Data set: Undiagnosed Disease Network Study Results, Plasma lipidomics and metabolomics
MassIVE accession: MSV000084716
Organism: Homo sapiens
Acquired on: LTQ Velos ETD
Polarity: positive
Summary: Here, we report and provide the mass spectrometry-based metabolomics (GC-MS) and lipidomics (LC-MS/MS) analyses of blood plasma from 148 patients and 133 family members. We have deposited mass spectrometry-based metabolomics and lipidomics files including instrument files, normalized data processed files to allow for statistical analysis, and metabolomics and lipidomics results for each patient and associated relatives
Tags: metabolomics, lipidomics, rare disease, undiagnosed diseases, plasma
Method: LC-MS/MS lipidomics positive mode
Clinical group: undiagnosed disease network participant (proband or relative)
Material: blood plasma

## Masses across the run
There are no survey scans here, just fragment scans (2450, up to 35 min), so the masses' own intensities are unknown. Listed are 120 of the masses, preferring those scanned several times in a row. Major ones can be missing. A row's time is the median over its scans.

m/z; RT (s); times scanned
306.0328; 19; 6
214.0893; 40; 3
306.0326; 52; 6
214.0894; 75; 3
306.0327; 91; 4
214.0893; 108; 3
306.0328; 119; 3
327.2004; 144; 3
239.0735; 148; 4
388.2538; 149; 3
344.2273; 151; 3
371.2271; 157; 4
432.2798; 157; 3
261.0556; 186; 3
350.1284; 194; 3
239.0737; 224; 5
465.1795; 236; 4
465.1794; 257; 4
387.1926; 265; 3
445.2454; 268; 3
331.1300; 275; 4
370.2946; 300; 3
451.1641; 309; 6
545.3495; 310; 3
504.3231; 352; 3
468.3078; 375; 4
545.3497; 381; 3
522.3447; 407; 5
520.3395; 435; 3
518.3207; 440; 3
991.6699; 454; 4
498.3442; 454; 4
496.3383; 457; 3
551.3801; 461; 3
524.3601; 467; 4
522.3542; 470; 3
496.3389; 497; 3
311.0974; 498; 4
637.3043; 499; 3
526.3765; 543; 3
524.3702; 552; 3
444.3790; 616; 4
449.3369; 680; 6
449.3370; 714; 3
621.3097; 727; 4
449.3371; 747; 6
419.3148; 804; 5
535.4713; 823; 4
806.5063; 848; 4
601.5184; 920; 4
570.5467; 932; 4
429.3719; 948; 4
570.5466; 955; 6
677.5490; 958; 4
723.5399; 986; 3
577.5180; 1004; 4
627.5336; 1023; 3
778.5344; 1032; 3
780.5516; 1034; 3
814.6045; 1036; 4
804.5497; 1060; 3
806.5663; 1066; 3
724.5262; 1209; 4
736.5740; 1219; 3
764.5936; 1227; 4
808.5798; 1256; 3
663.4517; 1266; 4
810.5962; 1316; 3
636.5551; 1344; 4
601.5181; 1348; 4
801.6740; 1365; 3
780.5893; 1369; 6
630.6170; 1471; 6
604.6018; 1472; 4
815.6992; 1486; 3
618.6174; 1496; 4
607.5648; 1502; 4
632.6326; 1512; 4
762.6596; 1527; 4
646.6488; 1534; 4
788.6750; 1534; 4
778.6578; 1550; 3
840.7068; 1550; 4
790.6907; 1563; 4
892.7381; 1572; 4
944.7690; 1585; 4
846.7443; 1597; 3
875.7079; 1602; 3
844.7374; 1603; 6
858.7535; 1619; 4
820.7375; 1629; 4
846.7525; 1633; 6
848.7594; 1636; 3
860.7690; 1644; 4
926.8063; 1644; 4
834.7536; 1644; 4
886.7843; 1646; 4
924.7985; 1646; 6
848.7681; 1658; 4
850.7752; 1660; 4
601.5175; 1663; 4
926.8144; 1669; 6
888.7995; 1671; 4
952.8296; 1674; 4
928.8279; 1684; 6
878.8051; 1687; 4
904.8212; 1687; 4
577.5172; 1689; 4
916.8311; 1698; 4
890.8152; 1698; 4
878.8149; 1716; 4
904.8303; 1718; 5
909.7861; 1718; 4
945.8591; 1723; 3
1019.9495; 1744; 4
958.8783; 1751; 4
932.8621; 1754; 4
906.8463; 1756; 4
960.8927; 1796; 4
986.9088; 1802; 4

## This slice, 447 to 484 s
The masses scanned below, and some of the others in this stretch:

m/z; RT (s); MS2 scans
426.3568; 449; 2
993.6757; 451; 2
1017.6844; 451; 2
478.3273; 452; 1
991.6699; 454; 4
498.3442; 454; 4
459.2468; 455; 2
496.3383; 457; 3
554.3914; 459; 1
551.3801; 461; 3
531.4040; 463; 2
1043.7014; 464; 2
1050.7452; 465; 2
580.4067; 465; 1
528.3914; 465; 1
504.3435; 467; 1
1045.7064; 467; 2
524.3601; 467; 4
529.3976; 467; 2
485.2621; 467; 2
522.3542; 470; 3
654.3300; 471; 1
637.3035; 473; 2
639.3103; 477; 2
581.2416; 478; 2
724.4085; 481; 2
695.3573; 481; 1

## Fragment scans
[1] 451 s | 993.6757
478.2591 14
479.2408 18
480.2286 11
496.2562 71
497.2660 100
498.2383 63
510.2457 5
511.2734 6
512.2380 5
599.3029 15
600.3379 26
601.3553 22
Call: Tentative composition C48H101N2O14P2+. What was isolated is the M+2 isotope of that ion.

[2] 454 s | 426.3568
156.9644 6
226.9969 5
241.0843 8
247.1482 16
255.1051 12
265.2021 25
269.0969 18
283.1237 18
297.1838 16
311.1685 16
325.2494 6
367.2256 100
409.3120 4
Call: Tentative composition C25H48NO4+. A better scan would help confirm this. Much of the strong signal is not assigned to this ion.

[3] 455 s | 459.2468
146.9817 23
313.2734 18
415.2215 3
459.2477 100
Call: Tentatively C=COP(=O)(O)OCC(O)COC(=O)CCCCCCCCCCCCCCC or a related isomer (C21H41O7P, [M+Na]+). Class: Glycerophospholipids.
Candidates for C21H41O7P [M+Na]+, with the chance of each:
  C=COP(=O)(O)OCC(O)COC(=O)CCCCCCCCCCCCCCC 0.25
  CCCCCCCCCCCCCCCC(=O)OCC(O)COP1(=O)OCCO1 (in silico) 0.10
  none of these 0.65
Annotated peaks:
  146.9817 = C2H5NaO4P+
  313.2734 = C19H37O3+
  415.2215 = C19H37NaO6P+
  459.2477 = precursor

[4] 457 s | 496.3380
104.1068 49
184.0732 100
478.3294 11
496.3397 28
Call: lysophosphatidylcholine; LPC 16:0; C24H50NO7P; [M+H]+.
Annotated peaks:
  104.1068 = C5H14NO+
  184.0732 = C5H15NO4P+
  478.3294 = C24H49NO6P+
  496.3397 = precursor

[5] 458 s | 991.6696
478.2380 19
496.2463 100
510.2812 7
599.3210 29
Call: Appears at about the same time as scan 4, and the two masses fit one molecule, C24H50NO7P, as [M+H]+ there and [2M+H]+ here. That would make the ion C48H101N2O14P2+.

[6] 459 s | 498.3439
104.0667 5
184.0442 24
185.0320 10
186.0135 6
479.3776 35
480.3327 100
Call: Tentative composition C27H48NO7+. A better scan would help confirm this.
Annotated peaks:
  184.0442 = C4H10NO7+
  480.3327 = C27H46NO6+

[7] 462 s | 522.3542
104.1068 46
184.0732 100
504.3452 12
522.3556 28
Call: lysophosphatidylcholine; LPC 18:1; C26H52NO7P; [M+H]+. The chain is known only by its carbons and double bonds.
Annotated peaks:
  104.1068 = C5H14NO+
  184.0732 = C5H15NO4P+
  504.3452 = C26H51NO6P+
  522.3556 = precursor

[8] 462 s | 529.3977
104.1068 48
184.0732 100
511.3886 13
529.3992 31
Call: Losses from the precursor: H2O to 511.3886. Ranked ion formulas (unconfirmed): C32H53N2O4+ 0.66. The first would be C32H52N2O4 as [M+H]+. If C32H53N2O4+: assigned product ions: 511.3886 C32H51N2O3+, 104.1068 C5H14NO+. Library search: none.

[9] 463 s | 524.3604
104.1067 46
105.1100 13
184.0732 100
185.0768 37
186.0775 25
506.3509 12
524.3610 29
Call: Ion formula C26H53NO7P+; adduct and structure open. Class: Glycerophospholipids. What was isolated is the M+2 isotope of that ion.

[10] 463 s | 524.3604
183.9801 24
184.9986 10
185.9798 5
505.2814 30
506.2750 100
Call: Tentative composition C26H53NO7P+. What was isolated is the M+2 isotope of that ion.

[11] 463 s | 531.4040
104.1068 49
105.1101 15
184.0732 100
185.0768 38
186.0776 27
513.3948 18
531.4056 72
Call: Losses from the precursor: H2O to 513.3948. Low-mass fragments fit 104.1068 C5H14NO+. No formula scored well. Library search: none.

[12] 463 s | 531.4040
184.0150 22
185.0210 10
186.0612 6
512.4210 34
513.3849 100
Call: Tentative composition C33H55O5+. A better scan would help confirm this. Much of the strong signal is not assigned to this ion.

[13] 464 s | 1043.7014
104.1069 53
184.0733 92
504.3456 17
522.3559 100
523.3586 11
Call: Ion formula C52H105N2O14P2+; adduct and structure open. Class: Glycerophospholipids.
Annotated peaks:
  104.1069 = C5H14NO+
  184.0733 = C5H15NO4P+

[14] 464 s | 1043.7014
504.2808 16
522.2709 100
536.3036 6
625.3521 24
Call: Ion formula C52H105N2O14P2+; adduct and structure open. A better scan would help confirm this. Much of the strong signal is not assigned to this ion.

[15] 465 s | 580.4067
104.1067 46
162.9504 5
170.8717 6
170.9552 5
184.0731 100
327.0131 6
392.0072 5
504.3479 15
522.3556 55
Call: Tentative composition C28H59N3O7P+.
Annotated peaks:
  104.1067 = C5H14NO+
  184.0731 = C5H15NO4P+
  522.3556 = C26H53NO7P+

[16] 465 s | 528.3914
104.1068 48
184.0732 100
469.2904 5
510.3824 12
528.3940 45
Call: Losses from the precursor: H2O to 510.3824. Low-mass fragments fit 104.1068 C5H14NO+. Ranked ion formulas (unconfirmed): C28H55N3O4P+ 0.17. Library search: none.

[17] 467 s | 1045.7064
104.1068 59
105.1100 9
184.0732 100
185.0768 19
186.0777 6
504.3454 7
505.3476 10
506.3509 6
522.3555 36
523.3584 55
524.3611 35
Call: Ion formula C52H105N2O14P2+; adduct and structure open. What was isolated is the M+2 isotope of that ion.

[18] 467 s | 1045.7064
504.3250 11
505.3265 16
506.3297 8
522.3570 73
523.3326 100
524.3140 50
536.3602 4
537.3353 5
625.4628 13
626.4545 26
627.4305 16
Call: Ion formula C52H105N2O14P2+; adduct and structure open. What was isolated is the M+2 isotope of that ion.

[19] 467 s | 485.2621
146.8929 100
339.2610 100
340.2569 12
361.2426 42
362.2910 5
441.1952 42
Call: Ion formula C23H43NaO7P+; adduct and structure open. A better scan would help confirm this.

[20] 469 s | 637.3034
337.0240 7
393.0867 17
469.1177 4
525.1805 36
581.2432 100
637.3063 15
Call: Tentative composition C33H51O8P2+. Another ion of the same compound would help confirm this.
Annotated peaks:
  337.0240 = C11H15O8P2+
  393.0867 = C15H23O8P2+
  469.1177 = C21H27O8P2+
  525.1805 = C25H35O8P2+
  581.2432 = C29H43O8P2+
  637.3063 = precursor

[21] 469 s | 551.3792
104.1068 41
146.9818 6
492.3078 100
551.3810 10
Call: Losses from the precursor: C3H9N to 492.3078. Low-mass fragments fit 104.1068 C5H14NO+. No formula scored well. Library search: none.

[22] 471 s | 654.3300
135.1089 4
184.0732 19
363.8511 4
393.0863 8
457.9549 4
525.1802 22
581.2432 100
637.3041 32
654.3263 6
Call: Tentative composition C33H54NO8P2+.
Candidates for C33H50O8P2 [M+NH4]+, with the chance of each:
  CC(C)(C)c1ccc(OP2(=O)OCC3(CO2)COP(=O)(Oc2ccc(C(C)(C)C)cc2C(C)(C)C)OC3)c(C(C)(C)C)c1 0.33
  none of these 0.67
Annotated peaks:
  184.0732 = C5H15NO4P+
  393.0863 = C15H23O8P2+
  525.1802 = C25H35O8P2+
  581.2432 = C29H43O8P2+
  637.3041 = C33H51O8P2+
  654.3263 = precursor

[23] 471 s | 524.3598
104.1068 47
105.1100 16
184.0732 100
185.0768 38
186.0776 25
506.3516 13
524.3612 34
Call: Tentative composition C26H53NO7P+. What was isolated is the M+2 isotope of that ion.

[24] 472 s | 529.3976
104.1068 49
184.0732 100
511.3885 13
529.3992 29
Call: Losses from the precursor: H2O to 511.3885. Ranked ion formulas (unconfirmed): C32H53N2O4+ 0.53; C25H58N2O7P+ 0.43. If C32H53N2O4+: assigned ions: 511.3885 C32H51N2O3+, 104.1068 C5H14NO+. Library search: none.

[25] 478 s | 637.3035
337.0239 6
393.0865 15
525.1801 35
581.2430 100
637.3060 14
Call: Tentative composition C33H51O8P2+. Another ion of the same compound would help confirm this.
Annotated peaks:
  337.0239 = C11H15O8P2+
  393.0865 = C15H23O8P2+
  525.1801 = C25H35O8P2+
  581.2430 = C29H43O8P2+
  637.3060 = precursor

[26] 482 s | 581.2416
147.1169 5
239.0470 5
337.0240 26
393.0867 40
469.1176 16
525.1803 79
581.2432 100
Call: Losses from the precursor: C4H8 to 525.1803. Low-mass fragments fit 147.1169 C11H15+. Ranked ion formulas (unconfirmed): C29H43O8P2+ 0.27. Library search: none.

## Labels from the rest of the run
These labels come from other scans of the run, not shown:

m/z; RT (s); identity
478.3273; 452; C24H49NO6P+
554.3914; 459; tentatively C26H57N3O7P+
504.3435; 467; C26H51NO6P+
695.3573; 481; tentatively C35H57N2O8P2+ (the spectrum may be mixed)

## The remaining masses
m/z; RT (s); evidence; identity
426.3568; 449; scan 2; tentatively C25H48NO4+ (the spectrum may be mixed)
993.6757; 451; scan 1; perhaps an isotope peak of C48H101N2O14P2+
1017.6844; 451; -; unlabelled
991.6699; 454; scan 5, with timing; probably [2M+H]+ of the molecule that gives 496.3383 (LPC 16:0)
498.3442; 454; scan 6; tentatively C27H48NO7+
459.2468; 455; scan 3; tentatively C=COP(=O)(O)OCC(O)COC(=O)CCCCCCCCCCCCCCC or an isomer, C21H41O7P [M+Na]+
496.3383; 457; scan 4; LPC 16:0, C24H50NO7P [M+H]+
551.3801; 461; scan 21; unlabelled
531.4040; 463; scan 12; tentatively C33H55O5+ (the spectrum may be mixed)
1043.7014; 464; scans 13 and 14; C52H105N2O14P2+
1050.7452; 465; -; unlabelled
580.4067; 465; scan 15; tentatively C28H59N3O7P+
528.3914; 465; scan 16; unlabelled
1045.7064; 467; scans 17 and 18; perhaps an isotope peak of C52H105N2O14P2+
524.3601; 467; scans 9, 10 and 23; perhaps an isotope peak of C26H53NO7P+
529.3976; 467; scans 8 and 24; unlabelled
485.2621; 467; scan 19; probably C23H43NaO7P+
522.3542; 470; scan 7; LPC 18:1, C26H52NO7P [M+H]+
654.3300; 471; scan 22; tentatively C33H54NO8P2+
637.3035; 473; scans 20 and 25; tentatively C33H51O8P2+
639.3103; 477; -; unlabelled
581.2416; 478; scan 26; unlabelled
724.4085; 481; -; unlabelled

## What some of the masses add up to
- At 457 s, 2 masses probably come from one molecule, LPC 16:0 (C24H50NO7P): 496.3383 [M+H]+ and 991.6699 [2M+H]+.